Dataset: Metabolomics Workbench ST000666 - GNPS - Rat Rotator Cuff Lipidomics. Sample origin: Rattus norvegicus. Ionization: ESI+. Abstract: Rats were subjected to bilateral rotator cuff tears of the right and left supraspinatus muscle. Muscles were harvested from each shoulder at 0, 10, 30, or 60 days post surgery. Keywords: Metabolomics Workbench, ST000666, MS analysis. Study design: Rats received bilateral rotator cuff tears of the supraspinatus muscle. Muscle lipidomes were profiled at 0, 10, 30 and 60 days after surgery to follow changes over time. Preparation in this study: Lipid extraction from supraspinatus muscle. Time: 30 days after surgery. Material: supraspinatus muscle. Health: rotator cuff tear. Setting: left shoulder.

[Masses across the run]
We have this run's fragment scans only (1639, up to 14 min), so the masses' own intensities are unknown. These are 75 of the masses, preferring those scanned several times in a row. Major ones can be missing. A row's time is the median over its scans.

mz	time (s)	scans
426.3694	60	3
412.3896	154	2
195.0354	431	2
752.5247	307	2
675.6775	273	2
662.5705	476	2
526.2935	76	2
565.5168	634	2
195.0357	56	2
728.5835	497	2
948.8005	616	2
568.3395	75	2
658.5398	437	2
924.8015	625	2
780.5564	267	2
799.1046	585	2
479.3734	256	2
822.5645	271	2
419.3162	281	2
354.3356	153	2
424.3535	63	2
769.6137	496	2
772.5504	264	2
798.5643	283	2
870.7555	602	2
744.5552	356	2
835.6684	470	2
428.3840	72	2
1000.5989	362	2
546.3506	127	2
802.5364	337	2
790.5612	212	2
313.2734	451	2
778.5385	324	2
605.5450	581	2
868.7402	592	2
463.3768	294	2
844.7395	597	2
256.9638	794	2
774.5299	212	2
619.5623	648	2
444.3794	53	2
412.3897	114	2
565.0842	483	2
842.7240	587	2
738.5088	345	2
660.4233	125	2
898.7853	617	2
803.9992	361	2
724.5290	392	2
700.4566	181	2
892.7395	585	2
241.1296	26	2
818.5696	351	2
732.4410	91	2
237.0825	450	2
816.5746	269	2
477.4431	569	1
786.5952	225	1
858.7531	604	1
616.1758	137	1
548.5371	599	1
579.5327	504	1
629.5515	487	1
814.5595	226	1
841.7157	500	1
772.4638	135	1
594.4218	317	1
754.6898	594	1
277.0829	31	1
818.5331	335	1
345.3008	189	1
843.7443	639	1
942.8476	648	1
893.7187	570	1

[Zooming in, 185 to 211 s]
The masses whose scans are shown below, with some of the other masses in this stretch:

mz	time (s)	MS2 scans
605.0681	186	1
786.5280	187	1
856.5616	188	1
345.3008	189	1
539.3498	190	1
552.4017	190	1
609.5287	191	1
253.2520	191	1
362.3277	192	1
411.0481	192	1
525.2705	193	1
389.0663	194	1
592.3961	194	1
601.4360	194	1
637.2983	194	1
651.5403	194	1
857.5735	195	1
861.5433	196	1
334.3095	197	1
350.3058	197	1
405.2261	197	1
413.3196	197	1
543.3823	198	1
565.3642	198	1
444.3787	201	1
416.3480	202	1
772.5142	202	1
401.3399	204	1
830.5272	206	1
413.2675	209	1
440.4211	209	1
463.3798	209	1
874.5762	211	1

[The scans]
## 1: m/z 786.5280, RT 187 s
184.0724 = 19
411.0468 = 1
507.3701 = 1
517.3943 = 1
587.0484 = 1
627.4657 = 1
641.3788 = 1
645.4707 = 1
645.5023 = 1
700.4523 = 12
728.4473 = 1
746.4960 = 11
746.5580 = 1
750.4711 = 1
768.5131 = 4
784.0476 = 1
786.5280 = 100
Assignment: Likely formula C42H76NO10P ([M+H]+, ion C42H77NO10P+). Confidence 0.71. Class: Glycerophospholipids.
Assigned peaks: 627.4657: C39H63O6+ | 641.3788: C34H58O9P+ (loss of C8H19NO) | 700.4523: C37H67NO9P+ (loss of C5H10O) | 746.4960: C39H73NO10P+ (loss of C3H4) | 768.5131: C42H75NO9P+ (loss of H2O) | 786.5280: precursor

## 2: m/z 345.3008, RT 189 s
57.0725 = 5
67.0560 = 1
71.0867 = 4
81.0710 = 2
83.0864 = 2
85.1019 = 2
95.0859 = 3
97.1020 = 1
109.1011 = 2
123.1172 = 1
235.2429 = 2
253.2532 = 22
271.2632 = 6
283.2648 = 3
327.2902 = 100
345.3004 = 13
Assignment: Composition C20H41O4+; not identified further. Confidence 1.00. Class: Glycerolipids.
Assigned peaks: 253.2532: C17H33O+ (loss of C3H8O3) | 271.2632: C17H35O2+ (loss of C3H6O2) | 327.2902: C20H39O3+ (loss of H2O) | 345.3004: precursor

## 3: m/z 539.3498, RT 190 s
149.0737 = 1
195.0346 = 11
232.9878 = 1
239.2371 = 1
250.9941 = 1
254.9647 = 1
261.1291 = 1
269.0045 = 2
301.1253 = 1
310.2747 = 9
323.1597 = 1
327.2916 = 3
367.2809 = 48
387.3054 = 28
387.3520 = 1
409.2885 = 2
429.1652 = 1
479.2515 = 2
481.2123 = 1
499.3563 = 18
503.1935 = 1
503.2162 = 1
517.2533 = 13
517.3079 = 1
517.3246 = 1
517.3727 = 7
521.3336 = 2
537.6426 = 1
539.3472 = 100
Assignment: Likely formula C27H52N2O5S ([M+Na]+, ion C27H52N2NaO5S+). Confidence 0.82. Class: Fatty Acyls. Another ion of the same compound would help confirm this.
Assigned peaks: 195.0346: C9H9NO2S+• | 310.2747: C19H36NO2+ | 367.2809: C20H40NaO4+ (loss of C7H12N2OS) | 539.3472: precursor

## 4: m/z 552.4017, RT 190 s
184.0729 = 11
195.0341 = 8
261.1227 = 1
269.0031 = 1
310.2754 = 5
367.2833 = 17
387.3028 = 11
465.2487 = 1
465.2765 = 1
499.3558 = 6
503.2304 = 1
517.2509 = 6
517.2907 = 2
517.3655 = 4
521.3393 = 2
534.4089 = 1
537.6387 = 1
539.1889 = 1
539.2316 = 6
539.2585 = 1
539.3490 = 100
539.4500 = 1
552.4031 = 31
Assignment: Tentative composition C28H59NO7P+. A better scan would help confirm this. Some main peaks are unassigned, so the spectrum may be mixed.

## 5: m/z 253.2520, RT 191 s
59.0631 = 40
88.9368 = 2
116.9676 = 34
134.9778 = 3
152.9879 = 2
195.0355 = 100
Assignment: Tentative composition C17H33O+. May be an in-source fragment. Some main peaks are unassigned, so the spectrum may be mixed.

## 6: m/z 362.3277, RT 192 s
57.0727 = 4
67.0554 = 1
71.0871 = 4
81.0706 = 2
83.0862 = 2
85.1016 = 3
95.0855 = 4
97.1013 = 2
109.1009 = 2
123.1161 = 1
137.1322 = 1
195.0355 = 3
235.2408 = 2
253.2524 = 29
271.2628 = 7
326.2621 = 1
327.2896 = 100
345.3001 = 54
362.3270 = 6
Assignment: Probably MG 17:0, C20H40O4, as [M+NH4]+. Confidence 0.83.
Assigned peaks: 253.2524: C17H33O+ | 271.2628: C17H35O2+ (loss of C3H9NO2) | 327.2896: C20H39O3+ (loss of H2O + NH3) | 345.3001: C20H41O4+ (loss of NH3) | 362.3270: precursor

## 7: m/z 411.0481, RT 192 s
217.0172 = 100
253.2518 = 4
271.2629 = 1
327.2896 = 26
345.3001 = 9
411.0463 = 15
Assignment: Tentative formulas, best first: C16H15N2O9S+ 0.08. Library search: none.

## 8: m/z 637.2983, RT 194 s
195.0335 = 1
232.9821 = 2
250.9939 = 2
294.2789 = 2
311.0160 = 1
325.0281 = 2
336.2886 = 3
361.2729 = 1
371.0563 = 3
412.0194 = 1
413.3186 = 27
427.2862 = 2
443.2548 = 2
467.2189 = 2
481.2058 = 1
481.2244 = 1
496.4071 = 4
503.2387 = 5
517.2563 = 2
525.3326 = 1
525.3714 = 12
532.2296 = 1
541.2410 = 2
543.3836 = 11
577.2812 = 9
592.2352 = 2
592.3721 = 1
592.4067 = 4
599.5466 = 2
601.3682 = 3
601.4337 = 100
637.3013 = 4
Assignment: Composition C34H46NaO10+; not identified further. A better scan would help confirm this. Some main peaks are unassigned, so the spectrum may be mixed.

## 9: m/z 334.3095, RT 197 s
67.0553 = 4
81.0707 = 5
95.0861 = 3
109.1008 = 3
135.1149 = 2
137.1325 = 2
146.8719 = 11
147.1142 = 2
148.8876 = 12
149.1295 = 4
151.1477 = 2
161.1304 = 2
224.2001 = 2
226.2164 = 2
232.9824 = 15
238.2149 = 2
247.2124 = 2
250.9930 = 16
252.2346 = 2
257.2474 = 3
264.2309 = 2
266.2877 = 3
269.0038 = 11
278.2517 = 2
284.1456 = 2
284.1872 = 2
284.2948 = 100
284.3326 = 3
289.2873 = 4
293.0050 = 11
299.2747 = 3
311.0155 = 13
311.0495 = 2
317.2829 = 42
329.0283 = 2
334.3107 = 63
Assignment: Composition C22H40NO+; not identified further. Confidence 0.94.
Assigned peaks: 81.0707: C6H9+ | 284.2948: C18H38NO+ (loss of C4H2) | 317.2829: C22H37O+ (loss of NH3) | 334.3107: precursor

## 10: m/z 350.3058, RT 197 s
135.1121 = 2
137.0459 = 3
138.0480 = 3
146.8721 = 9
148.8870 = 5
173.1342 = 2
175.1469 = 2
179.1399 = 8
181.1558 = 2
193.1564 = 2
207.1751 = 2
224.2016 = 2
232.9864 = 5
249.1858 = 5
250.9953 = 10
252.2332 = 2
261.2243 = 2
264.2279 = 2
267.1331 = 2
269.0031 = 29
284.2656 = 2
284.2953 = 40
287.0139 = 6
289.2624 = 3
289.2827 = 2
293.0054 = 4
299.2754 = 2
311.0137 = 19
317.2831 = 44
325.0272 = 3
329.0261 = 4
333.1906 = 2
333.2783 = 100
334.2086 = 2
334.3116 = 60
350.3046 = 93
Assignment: Composition C22H40NO2+; not identified further.

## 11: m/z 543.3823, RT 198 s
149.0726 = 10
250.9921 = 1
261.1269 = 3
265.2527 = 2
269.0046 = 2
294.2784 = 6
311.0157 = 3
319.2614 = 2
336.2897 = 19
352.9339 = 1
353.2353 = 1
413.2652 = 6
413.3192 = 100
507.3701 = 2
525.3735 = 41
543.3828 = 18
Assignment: Likely formula C29H54N2O5S ([M+H]+, ion C29H55N2O5S+). Confidence 0.95. Class: Fatty Acyls.
Structure candidates for C29H54N2O5S [M+H]+, most likely first: CCCCCCCCC=CCCCCCCCC(=O)SCCNC(=O)CCNC(=O)C(O)C(C)(C)CO (in silico), p=17% | other, p=83%
Assigned peaks: 294.2784: C19H36NO+ | 336.2897: C21H38NO2+ | 413.3192: C23H45N2O2S+ (loss of C6H10O3) | 525.3735: C29H53N2O4S+ (loss of H2O) | 543.3828: precursor

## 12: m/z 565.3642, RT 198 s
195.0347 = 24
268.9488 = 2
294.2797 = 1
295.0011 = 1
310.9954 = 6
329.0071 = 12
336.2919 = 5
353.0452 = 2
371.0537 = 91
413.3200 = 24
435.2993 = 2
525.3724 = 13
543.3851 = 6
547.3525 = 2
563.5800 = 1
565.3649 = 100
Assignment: Comes out with scan 11, and the two masses fit one molecule, C29H54N2O5S, as [M+H]+ there and [M+Na]+ here. So this ion is probably C29H54N2NaO5S+.

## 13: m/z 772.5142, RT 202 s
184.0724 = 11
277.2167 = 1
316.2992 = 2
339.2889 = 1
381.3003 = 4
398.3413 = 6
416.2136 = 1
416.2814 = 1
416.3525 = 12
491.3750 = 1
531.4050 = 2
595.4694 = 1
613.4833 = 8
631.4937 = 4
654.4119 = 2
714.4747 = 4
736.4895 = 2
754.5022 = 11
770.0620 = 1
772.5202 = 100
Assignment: Mass differences fit H2O to 754.5022, C2H8NO4P to 631.4937. Formula: undetermined. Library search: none.

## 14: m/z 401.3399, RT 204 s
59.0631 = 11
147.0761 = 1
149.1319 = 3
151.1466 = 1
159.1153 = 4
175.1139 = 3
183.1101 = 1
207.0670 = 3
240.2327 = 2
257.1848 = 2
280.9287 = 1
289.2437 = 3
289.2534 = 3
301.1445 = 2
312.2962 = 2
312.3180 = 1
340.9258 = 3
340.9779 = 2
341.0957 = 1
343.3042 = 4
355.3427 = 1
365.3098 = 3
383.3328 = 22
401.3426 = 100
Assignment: Low-mass fragments fit 149.1319 C11H17+, 147.0761 C5H11N2O3+. Formula: undetermined. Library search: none.

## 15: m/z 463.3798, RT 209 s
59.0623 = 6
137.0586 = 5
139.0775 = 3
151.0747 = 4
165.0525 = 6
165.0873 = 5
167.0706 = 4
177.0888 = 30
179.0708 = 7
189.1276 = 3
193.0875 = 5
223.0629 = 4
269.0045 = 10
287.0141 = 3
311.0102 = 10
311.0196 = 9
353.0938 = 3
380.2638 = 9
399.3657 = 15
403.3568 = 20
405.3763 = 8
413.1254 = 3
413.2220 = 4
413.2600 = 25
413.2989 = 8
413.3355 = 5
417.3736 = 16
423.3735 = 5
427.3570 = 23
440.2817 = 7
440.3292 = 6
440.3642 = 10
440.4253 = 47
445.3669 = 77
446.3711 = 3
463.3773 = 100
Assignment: Tentative composition C29H51O4+.

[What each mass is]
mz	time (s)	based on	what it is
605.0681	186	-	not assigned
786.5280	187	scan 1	probably C42H76NO10P [M+H]+
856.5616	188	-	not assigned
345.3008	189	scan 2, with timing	probably [M+H]+ of the molecule that gives 362.3277 (likely MG 17:0)
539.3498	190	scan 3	probably C27H52N2O5S [M+Na]+
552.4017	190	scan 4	tentatively C28H59NO7P+ (the spectrum may be mixed)
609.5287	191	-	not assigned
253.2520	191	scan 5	tentatively C17H33O+ (the spectrum may be mixed)
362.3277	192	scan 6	likely MG 17:0, C20H40O4 [M+NH4]+
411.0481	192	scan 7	not assigned
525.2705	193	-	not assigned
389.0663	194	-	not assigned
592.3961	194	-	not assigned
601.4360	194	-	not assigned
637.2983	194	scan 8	probably C34H46NaO10+ (the spectrum may be mixed)
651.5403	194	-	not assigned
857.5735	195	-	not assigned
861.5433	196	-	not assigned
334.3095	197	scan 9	C22H40NO+
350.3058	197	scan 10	probably C22H40NO2+
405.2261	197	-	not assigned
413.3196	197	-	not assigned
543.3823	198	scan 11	probably C29H54N2O5S [M+H]+
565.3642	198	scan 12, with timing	probably [M+Na]+ of the molecule that gives 543.3823 (C29H54N2O5S)
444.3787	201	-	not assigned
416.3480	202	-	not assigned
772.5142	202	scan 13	not assigned
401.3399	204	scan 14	not assigned
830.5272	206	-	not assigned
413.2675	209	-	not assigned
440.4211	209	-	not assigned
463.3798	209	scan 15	tentatively C29H51O4+
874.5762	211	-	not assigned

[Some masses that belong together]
- At 192 s, 2 masses probably come from one molecule, likely MG 17:0 (C20H40O4): 362.3277 [M+NH4]+ and 345.3008 [M+H]+.
- At 198 s, 2 masses probably come from one molecule, C29H54N2O5S: 543.3823 [M+H]+ and 565.3642 [M+Na]+.